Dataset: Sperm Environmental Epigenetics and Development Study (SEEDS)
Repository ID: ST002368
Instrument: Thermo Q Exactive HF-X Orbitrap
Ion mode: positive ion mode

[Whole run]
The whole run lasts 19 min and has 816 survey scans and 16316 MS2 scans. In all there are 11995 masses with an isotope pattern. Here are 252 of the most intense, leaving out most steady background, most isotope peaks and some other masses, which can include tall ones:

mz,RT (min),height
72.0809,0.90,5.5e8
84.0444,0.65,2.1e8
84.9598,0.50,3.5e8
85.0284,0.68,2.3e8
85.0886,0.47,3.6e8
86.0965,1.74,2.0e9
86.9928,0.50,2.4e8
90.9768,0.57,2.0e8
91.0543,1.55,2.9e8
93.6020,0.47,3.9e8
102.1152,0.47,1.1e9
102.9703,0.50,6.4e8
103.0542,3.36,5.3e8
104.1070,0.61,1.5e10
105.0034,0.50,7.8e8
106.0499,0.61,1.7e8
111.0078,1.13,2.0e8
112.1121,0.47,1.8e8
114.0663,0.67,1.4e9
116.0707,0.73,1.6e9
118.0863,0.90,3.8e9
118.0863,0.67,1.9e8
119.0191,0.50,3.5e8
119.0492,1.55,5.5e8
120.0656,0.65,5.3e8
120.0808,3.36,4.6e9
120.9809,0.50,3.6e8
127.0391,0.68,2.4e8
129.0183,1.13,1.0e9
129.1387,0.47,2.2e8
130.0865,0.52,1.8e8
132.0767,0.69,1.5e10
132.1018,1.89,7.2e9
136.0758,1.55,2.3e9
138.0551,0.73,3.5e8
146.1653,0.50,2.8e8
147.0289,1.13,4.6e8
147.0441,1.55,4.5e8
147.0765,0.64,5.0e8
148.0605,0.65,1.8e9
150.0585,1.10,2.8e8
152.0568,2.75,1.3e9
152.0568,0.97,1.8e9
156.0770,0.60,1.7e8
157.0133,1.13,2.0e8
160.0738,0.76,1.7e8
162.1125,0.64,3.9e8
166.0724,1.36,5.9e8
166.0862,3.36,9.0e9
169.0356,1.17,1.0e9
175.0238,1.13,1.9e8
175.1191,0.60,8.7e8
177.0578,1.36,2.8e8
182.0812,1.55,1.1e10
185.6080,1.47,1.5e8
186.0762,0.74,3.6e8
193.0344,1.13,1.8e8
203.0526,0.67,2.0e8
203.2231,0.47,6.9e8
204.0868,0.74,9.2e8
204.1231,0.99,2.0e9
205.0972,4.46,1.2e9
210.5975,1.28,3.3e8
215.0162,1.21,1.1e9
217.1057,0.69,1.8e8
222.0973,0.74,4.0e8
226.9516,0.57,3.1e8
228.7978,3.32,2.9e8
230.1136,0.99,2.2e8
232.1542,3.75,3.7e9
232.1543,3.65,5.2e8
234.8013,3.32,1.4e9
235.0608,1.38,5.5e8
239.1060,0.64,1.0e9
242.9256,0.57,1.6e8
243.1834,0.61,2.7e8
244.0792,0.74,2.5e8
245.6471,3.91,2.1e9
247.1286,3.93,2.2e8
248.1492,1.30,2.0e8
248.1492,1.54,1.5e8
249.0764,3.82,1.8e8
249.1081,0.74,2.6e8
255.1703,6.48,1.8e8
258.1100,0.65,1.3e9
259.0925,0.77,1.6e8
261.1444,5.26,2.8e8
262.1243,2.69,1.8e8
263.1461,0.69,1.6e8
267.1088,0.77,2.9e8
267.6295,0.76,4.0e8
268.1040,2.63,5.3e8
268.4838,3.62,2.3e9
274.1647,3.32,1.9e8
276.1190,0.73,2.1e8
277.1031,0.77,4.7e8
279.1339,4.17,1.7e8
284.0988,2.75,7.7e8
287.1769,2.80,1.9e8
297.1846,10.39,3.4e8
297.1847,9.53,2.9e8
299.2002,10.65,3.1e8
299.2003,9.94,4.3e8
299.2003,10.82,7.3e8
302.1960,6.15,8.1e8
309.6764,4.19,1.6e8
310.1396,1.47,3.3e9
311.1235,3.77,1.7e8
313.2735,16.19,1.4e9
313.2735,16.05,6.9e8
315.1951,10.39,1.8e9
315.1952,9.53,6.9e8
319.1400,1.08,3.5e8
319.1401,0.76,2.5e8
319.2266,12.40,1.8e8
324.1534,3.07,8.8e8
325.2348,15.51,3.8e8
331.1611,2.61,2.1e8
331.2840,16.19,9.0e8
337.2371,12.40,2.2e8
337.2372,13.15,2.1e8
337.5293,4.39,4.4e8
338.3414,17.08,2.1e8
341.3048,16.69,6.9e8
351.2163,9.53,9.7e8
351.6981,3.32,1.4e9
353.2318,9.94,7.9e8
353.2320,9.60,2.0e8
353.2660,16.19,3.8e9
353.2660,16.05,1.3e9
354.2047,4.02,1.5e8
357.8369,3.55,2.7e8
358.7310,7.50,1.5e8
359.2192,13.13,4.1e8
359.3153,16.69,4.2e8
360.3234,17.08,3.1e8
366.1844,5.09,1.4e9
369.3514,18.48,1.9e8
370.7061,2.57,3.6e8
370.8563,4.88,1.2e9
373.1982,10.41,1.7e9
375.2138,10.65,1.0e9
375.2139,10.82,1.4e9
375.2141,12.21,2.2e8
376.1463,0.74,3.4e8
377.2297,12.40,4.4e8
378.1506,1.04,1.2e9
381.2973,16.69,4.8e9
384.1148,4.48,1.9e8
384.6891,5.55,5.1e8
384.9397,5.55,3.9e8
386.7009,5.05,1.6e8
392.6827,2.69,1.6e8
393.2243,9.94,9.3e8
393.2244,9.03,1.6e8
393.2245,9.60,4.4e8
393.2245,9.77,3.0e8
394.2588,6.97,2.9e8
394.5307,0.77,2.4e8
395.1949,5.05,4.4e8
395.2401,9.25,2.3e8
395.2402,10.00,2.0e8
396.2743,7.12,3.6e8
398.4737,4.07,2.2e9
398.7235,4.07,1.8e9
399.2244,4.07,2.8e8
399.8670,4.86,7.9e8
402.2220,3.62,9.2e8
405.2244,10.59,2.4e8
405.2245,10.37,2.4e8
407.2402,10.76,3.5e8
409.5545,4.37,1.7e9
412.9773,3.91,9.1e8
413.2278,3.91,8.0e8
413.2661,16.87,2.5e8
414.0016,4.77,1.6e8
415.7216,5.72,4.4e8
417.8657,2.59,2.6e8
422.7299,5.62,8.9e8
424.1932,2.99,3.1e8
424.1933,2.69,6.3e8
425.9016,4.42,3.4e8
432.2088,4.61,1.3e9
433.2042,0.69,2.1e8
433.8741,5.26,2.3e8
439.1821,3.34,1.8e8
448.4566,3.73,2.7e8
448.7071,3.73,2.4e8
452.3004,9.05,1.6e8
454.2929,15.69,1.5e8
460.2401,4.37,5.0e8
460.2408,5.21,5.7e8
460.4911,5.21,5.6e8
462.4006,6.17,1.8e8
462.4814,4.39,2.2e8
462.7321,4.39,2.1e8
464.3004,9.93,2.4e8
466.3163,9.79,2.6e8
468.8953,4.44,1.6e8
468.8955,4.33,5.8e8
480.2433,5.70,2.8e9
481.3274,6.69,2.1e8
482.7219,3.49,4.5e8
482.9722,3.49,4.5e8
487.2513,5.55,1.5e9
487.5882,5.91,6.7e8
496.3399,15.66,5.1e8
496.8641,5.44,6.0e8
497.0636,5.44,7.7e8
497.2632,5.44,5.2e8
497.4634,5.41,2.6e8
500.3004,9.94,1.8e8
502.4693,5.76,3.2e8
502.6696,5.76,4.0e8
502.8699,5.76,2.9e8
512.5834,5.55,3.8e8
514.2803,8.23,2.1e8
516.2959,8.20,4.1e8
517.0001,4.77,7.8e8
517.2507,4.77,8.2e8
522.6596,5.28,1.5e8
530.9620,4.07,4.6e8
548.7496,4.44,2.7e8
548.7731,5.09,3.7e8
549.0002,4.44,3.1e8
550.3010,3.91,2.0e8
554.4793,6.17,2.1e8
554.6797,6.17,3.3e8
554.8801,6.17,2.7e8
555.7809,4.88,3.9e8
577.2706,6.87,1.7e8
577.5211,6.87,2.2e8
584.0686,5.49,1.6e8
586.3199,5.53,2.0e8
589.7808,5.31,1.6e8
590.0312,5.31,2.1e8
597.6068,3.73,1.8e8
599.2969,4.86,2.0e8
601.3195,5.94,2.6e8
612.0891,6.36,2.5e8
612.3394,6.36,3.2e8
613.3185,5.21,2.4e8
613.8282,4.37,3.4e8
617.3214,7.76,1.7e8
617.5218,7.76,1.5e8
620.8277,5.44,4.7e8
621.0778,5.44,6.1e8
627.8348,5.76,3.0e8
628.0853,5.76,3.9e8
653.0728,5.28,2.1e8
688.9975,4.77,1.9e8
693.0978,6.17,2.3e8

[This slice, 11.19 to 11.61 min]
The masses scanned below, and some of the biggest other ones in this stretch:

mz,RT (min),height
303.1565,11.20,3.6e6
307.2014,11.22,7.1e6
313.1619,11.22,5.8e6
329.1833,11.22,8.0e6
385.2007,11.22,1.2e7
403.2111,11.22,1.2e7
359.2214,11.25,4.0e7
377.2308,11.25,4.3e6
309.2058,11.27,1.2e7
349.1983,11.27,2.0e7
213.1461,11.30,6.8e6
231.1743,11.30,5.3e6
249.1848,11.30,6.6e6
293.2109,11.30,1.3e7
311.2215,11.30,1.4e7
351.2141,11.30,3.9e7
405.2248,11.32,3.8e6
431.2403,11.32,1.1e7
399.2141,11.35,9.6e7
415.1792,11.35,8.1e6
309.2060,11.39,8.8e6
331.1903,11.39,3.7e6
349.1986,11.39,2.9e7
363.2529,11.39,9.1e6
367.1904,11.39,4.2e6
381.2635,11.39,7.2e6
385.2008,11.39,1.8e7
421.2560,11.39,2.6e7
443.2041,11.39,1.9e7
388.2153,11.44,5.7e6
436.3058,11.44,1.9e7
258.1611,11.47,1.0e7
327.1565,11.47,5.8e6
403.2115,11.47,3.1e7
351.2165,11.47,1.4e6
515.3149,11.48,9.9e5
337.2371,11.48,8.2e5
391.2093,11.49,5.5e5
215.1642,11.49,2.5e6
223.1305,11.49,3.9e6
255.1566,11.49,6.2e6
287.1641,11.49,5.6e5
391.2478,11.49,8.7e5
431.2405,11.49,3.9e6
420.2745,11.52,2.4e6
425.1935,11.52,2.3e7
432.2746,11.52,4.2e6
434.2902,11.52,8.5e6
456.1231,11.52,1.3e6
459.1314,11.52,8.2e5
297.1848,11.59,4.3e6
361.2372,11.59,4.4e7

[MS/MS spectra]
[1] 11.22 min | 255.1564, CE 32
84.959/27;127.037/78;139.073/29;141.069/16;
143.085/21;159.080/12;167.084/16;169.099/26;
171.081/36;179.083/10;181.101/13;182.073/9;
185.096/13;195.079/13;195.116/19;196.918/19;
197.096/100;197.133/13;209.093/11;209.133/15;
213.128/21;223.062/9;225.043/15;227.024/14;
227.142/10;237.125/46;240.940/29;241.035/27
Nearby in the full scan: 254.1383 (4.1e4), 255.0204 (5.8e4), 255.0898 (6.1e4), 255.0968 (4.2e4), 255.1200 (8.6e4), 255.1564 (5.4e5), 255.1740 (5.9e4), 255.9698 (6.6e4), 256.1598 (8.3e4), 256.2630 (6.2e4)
Ion formula probably C12H24NaO4+.

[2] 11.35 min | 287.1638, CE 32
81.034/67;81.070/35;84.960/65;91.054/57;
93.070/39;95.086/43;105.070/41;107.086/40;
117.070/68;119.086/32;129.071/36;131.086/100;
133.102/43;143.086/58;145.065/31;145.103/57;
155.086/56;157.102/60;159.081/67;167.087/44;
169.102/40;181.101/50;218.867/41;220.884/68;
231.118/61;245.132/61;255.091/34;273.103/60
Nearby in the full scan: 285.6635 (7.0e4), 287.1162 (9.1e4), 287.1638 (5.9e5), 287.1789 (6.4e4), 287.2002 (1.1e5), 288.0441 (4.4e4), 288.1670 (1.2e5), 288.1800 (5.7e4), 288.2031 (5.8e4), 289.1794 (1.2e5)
The ion is C18H23O3+. Estimated probability 0.92.
Peak formulas, by exact mass: 81.034: C5H5O+; 81.070: C6H9+; 91.054: C7H7+; 93.070: C7H9+; 95.086: C7H11+; 105.070: C8H9+; 107.086: C8H11+; 117.070: C9H9+; 119.086: C9H11+; 129.071: C10H9+; 131.086: C10H11+; 133.102: C10H13+; 143.086: C11H11+; 145.065: C10H9O+; 155.086: C12H11+; 157.102: C12H13+; 159.081: C11H11O+; 167.087: C13H11+; 169.102: C13H13+; 181.101: C14H13+

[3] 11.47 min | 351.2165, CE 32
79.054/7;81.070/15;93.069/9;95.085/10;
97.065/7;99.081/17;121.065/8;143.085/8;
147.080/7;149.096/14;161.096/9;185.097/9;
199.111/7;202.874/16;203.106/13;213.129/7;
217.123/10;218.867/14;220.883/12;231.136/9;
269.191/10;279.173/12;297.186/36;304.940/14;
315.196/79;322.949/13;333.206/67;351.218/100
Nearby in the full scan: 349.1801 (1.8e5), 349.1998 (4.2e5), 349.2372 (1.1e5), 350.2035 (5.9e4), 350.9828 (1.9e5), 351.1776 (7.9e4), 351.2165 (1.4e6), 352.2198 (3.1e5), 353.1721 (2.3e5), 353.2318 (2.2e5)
Likely formula C20H30O5 ([M+H]+, ion C20H31O5+). Estimated probability 0.77.
Chance of each structure for C20H30O5 [M+H]+: 19-hydroxy-PGB2, CC(O)CCCC(O)C=CC1=C(CC=CCCCC(=O)O)C(=O)CC1 0.12; something else 0.88
Peak formulas, by exact mass: 79.054: C6H7+; 81.070: C6H9+; 93.069: C7H9+; 95.085: C7H11+; 97.065: C6H9O+; 99.081: C6H11O+; 121.065: C8H9O+; 143.085: C11H11+; 147.080: C10H11O+; 149.096: C10H13O+; 161.096: C11H13O+; 185.097: C13H13O+; 217.123: C14H17O2+; 269.191: C19H25O+; 297.186: C20H25O2+ (loss of 3 H2O); 315.196: C20H27O3+ (loss of 2 H2O); 333.206: C20H29O4+ (loss of H2O); 351.218: precursor

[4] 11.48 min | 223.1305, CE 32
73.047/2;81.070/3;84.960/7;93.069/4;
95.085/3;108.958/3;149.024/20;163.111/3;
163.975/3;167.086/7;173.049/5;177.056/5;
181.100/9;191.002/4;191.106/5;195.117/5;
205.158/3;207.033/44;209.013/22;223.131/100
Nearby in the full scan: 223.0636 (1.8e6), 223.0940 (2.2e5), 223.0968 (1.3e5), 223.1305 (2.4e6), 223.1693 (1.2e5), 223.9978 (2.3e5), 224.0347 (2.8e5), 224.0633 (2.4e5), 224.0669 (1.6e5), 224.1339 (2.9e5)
Reads as siloxane background ion. Estimated probability 0.95. The spectrum may be mixed.

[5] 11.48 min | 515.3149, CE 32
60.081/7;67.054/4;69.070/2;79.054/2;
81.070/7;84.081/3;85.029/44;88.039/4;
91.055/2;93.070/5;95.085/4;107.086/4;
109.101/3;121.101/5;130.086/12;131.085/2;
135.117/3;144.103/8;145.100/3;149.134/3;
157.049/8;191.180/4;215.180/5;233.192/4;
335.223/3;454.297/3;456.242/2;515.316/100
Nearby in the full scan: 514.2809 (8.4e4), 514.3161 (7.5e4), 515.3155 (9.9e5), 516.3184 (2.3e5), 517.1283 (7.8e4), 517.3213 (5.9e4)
Fragments with one fitting formula: 135.117 C10H15+, 131.085 C10H11+, 130.086 C6H12NO2+, 121.101 C9H13+, 109.101 C8H13+, 107.086 C8H11+, 95.085 C7H11+, 93.070 C7H9+, 88.039 C3H6NO2+, 85.029 C4H5O2+, 84.081 C5H10N+, 81.070 C6H9+, 67.054 C5H7+, 60.081 C3H10N+. Possible markers: 85.029 (the acylcarnitine marker).

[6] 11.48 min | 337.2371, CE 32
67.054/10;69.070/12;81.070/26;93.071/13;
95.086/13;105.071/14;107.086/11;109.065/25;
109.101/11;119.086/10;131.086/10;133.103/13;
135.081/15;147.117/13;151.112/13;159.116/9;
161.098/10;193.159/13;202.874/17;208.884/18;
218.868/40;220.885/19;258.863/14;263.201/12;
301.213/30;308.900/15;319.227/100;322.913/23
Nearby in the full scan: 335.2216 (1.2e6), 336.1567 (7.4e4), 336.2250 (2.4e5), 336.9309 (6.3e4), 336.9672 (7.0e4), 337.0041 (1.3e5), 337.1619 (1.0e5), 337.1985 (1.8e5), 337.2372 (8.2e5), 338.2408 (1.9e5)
Likely formula C20H32O4 ([M+H]+, ion C20H33O4+). Estimated probability 0.76.
Chance of each structure for C20H32O4 [M+H]+: Bicyclo Prostaglandin E1, CCCCC1C(=O)CCC2C(CCCCCCC(=O)O)C(=O)CC12 0.19; PGB1, CCCCCC(O)C=CC1=C(CCCCCCC(=O)O)C(=O)CC1 0.13; CCCCCC(O)C=CC1=C(CCCCCCC(=O)O)CCC1=O 0.04; something else 0.64
Peak formulas, by exact mass: 67.054: C5H7+; 69.070: C5H9+; 81.070: C6H9+; 93.071: C7H9+; 95.086: C7H11+; 105.071: C8H9+; 107.086: C8H11+; 109.065: C7H9O+; 109.101: C8H13+; 119.086: C9H11+; 131.086: C10H11+; 135.081: C9H11O+; 147.117: C11H15+; 151.112: C10H15O+; 159.116: C12H15+; 193.159: C13H21O+; 263.201: C17H27O2+ (loss of C3H6O2); 319.227: C20H31O3+ (loss of H2O)

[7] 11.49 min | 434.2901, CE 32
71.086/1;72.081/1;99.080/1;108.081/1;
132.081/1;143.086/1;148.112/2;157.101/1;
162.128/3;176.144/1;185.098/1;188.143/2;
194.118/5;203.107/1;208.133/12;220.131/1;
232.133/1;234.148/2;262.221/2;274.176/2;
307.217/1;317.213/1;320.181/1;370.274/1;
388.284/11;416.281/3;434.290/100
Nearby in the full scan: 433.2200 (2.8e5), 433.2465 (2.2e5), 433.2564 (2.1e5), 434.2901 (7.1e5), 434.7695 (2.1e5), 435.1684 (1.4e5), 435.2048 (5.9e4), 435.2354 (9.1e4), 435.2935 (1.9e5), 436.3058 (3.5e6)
The ion is C25H40NO5+. Estimated probability 0.98.
Peak formulas, by exact mass: 71.086: C5H11+; 72.081: C4H10N+; 99.080: C6H11O+; 108.081: C7H10N+; 132.081: C9H10N+; 143.086: C11H11+; 148.112: C10H14N+; 157.101: C12H13+; 162.128: C11H16N+; 176.144: C12H18N+; 188.143: C13H18N+; 194.118: C11H16NO2+; 203.107: C13H15O2+; 208.133: C12H18NO2+; 232.133: C14H18NO2+; 234.148: C14H20NO2+; 370.274: C24H36NO2+ (loss of CH2O2 + H2O); 388.284: C24H38NO3+ (loss of CH2O2); 416.281: C25H38NO4+ (loss of H2O); 434.290: precursor

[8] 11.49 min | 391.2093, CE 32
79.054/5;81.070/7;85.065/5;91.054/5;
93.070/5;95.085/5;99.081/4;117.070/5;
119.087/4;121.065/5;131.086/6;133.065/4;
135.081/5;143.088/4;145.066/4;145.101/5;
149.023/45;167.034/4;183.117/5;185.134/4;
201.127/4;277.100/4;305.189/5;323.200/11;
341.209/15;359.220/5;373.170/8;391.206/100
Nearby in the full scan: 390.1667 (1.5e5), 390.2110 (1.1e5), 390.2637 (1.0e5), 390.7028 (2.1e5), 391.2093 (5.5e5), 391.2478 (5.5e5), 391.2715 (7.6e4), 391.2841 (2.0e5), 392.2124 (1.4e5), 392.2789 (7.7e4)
Fragments with one fitting formula: 135.081 C9H11O+, 131.086 C10H11+, 121.065 C8H9O+, 117.070 C9H9+, 99.081 C6H11O+, 95.085 C7H11+, 93.070 C7H9+, 91.054 C7H7+, 85.065 C5H9O+, 81.070 C6H9+, 79.054 C6H7+. The spectrum may be mixed.

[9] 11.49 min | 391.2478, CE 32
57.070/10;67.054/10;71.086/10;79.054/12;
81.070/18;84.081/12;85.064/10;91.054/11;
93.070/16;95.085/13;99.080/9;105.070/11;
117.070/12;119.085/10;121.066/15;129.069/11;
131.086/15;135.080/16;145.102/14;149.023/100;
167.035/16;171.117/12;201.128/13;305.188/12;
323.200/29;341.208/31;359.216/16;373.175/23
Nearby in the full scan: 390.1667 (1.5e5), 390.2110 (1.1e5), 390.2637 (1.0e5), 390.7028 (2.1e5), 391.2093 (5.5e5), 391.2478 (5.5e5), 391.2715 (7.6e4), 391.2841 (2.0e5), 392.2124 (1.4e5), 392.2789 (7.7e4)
Fragments with one fitting formula: 171.117 C13H15+, 135.080 C9H11O+, 131.086 C10H11+, 129.069 C10H9+, 119.085 C9H11+, 117.070 C9H9+, 105.070 C8H9+, 95.085 C7H11+, 93.070 C7H9+, 91.054 C7H7+, 85.064 C5H9O+, 84.081 C5H10N+, 81.070 C6H9+, 79.054 C6H7+, 71.086 C5H11+, 67.054 C5H7+, 57.070 C4H9+. The spectrum may be mixed.

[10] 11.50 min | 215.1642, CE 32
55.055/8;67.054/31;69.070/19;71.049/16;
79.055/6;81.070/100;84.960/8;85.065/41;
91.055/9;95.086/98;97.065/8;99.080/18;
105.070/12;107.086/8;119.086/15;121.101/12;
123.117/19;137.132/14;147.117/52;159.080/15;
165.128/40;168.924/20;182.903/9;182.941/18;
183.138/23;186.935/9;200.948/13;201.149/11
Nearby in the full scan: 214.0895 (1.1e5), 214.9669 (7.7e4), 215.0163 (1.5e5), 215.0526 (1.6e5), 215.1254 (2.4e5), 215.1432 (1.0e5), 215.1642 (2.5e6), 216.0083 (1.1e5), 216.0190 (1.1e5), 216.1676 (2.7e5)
Likely formula C12H22O3 ([M+H]+, ion C12H23O3+). Estimated probability 0.97.
Peak formulas, by exact mass: 55.055: C4H7+; 67.054: C5H7+; 69.070: C5H9+; 71.049: C4H7O+; 79.055: C6H7+; 81.070: C6H9+; 85.065: C5H9O+; 91.055: C7H7+; 95.086: C7H11+; 97.065: C6H9O+; 99.080: C6H11O+; 105.070: C8H9+; 107.086: C8H11+; 119.086: C9H11+; 121.101: C9H13+; 123.117: C9H15+ (loss of C3H8O3); 137.132: C10H17+ (loss of C2H6O3); 147.117: C11H15+; 165.128: C11H17O+; 183.138: C11H19O2+ (loss of CH4O); 201.149: C11H21O3+ (loss of CH2)

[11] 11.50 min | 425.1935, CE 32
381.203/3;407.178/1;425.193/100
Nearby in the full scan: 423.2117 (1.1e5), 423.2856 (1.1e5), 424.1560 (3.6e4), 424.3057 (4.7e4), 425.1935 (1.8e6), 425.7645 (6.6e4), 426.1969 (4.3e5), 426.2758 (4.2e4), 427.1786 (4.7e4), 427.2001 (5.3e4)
Ion formula probably C23H30NaO6+. Estimated probability 0.81.
Peak formulas, by exact mass: 381.203: C22H30NaO4+ (loss of CO2); 425.193: precursor

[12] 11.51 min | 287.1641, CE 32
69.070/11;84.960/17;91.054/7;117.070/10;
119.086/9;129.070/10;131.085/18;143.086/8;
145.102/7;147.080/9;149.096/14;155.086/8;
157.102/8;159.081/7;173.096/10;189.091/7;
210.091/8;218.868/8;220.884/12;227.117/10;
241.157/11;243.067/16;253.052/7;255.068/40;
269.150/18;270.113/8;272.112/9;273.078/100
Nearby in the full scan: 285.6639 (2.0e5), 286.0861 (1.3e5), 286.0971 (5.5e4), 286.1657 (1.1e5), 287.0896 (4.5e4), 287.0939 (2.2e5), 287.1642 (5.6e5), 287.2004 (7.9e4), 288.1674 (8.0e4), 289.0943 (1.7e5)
Ion formula probably C18H23O3+. A better scan would help confirm this. Much of the strong signal is not assigned to this ion.

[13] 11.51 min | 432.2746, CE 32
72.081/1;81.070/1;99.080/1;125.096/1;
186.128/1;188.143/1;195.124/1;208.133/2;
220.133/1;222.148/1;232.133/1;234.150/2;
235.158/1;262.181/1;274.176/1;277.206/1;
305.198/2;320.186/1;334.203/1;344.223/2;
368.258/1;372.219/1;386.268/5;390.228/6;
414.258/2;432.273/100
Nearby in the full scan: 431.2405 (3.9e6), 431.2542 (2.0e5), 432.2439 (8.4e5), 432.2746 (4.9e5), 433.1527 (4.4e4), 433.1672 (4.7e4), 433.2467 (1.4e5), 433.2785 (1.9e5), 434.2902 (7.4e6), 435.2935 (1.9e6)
Ion formula probably C25H38NO5+. Another ion of the same compound would help confirm this. Estimated probability 0.86. The spectrum may be mixed.
Peak formulas, by exact mass: 72.081: C4H10N+; 81.070: C6H9+; 99.080: C6H11O+; 125.096: C8H13O+; 186.128: C13H16N+; 188.143: C13H18N+; 195.124: C8H19O5+; 208.133: C12H18NO2+; 220.133: C13H18NO2+; 232.133: C14H18NO2+; 262.181: C16H24NO2+; 305.198: C18H27NO3+•; 320.186: C18H26NO4+; 334.203: C19H28NO4+ (loss of C6H10O); 344.223: C21H30NO3+ (loss of C4H8O2); 368.258: C24H34NO2+ (loss of CH2O2 + H2O); 386.268: C24H36NO3+ (loss of CH2O2); 390.228: C22H32NO5+ (loss of C3H6); 432.273: precursor

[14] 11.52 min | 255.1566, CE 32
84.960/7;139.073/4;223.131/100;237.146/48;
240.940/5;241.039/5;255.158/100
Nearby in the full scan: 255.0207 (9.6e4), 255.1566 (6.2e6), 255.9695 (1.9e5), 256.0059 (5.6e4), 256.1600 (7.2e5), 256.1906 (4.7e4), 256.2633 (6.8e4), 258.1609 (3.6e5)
Neutral losses: H2O to 237.146, CH4O to 223.131. Formula candidates: C12H24NaO4+ 0.30.

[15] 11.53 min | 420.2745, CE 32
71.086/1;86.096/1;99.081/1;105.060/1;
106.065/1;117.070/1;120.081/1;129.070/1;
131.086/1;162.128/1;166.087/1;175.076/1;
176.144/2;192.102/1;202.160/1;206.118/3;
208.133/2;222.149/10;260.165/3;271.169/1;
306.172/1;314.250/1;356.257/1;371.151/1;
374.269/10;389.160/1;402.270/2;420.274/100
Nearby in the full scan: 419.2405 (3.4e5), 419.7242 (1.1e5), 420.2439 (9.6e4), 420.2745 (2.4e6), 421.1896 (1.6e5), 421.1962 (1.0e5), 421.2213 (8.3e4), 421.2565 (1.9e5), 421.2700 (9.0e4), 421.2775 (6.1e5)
Likely formula C24H37NO5 ([M+H]+, ion C24H38NO5+). Estimated probability 0.79.
Peak formulas, by exact mass: 71.086: C5H11+; 86.096: C5H12N+; 99.081: C6H11O+; 106.065: C7H8N+; 117.070: C9H9+; 120.081: C8H10N+; 129.070: C10H9+; 131.086: C10H11+; 162.128: C11H16N+; 166.087: C9H12NO2+; 175.076: C11H11O2+; 176.144: C12H18N+; 192.102: C11H14NO2+; 202.160: C14H20N+; 206.118: C12H16NO2+; 208.133: C12H18NO2+; 222.149: C13H20NO2+; 260.165: C16H22NO2+; 271.169: C18H23O2+; 374.269: C23H36NO3+ (loss of CH2O2); 420.274: precursor

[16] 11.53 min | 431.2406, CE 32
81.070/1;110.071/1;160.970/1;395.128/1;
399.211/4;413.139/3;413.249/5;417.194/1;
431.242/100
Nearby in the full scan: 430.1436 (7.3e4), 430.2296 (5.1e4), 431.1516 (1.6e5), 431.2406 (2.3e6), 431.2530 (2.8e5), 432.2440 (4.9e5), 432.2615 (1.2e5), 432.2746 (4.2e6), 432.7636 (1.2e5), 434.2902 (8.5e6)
Ion formula probably C23H36NaO6+. Another ion of the same compound would help confirm this.

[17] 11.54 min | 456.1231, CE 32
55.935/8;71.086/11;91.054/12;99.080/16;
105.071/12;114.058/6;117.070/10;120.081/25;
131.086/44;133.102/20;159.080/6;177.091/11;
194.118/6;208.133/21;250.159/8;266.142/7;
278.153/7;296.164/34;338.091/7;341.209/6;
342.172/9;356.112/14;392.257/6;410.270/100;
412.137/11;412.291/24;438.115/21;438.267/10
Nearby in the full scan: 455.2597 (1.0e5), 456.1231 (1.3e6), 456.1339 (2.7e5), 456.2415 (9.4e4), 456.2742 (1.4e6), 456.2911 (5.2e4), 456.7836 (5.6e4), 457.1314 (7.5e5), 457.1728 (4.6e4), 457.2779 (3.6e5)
Fragments with one fitting formula: 133.102 C10H13+, 131.086 C10H11+, 120.081 C8H10N+, 117.070 C9H9+, 99.080 C6H11O+, 91.054 C7H7+, 71.086 C5H11+. Possible markers: 120.081 (phenylalanine immonium). The spectrum may be mixed.

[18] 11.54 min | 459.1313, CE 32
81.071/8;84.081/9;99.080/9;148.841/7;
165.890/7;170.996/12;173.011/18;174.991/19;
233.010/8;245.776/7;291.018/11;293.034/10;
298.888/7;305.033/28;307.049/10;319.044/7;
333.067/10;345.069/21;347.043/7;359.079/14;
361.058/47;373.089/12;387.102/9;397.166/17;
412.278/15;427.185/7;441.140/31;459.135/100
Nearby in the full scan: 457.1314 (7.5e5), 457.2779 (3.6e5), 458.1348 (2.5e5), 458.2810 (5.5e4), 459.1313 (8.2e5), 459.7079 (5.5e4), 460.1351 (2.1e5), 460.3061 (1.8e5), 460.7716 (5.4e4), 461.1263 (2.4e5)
Fragments with one fitting formula: 99.080 C6H11O+, 84.081 C5H10N+. Possible markers: 84.081 (lysine or pipecolate immonium).

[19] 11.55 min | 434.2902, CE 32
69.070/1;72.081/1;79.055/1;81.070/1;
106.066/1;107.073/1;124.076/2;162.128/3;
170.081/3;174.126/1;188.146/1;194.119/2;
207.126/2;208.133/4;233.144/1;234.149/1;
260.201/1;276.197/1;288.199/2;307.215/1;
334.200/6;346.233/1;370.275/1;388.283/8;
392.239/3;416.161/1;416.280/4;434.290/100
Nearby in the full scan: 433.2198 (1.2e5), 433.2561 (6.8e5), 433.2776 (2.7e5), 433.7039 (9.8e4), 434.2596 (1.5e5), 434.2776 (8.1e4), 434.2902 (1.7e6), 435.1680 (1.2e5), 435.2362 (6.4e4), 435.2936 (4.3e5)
Likely formula C25H39NO5 ([M+H]+, ion C25H40NO5+).

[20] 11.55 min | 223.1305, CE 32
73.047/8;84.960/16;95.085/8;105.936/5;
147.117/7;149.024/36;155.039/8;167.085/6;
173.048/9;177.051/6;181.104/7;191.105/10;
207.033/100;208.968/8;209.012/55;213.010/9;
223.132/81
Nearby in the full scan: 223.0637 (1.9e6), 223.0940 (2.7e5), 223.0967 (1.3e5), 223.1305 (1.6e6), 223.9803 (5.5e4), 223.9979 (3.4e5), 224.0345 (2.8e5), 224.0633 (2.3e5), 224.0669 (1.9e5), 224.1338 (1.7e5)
Reads as siloxane background ion. Estimated probability 0.95. The spectrum may be mixed.

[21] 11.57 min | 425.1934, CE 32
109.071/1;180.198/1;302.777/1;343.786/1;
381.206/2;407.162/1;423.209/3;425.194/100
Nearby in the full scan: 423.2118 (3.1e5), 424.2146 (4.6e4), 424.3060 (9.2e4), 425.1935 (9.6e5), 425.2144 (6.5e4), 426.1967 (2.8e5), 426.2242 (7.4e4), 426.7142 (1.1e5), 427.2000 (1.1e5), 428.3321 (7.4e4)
Ion formula probably C23H30NaO6+. A better scan would help confirm this.

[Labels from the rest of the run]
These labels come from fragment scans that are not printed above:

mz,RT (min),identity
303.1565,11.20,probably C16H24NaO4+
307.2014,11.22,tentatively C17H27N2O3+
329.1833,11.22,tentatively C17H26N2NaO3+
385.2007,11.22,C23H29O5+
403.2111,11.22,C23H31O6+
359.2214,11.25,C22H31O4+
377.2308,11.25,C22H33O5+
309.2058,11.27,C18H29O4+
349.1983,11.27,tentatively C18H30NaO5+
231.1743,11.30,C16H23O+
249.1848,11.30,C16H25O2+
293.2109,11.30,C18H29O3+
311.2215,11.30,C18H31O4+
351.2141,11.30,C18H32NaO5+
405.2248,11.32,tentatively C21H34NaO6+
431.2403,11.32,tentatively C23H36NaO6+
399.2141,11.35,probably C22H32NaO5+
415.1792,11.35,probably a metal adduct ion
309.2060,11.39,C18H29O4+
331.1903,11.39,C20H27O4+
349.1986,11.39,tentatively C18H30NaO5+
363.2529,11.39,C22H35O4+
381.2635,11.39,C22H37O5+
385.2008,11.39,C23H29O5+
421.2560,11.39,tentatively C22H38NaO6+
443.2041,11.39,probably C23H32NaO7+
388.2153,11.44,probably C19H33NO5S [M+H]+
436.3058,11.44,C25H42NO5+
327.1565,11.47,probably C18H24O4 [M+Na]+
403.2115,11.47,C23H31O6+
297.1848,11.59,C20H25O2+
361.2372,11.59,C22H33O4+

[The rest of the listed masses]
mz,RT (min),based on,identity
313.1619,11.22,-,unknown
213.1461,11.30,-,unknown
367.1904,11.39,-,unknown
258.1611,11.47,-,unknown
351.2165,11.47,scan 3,probably C20H30O5 [M+H]+
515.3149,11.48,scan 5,unknown
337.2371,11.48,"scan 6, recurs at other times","probably C20H32O4 [M+H]+ (perhaps background, or a peak's tail)"
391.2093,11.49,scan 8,unknown
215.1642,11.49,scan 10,probably C12H22O3 [M+H]+
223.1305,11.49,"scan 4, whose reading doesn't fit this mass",unknown
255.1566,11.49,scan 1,tentatively C12H24NaO4+
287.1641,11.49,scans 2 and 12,C18H23O3+
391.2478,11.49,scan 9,unknown
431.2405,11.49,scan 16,tentatively C23H36NaO6+
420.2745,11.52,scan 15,probably C24H37NO5 [M+H]+
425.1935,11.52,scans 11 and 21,tentatively C23H30NaO6+
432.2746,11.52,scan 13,tentatively C25H38NO5+ (the spectrum may be mixed)
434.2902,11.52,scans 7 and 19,probably C25H39NO5 [M+H]+
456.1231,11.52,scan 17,unknown
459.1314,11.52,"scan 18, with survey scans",probably an isotope peak of 457.1312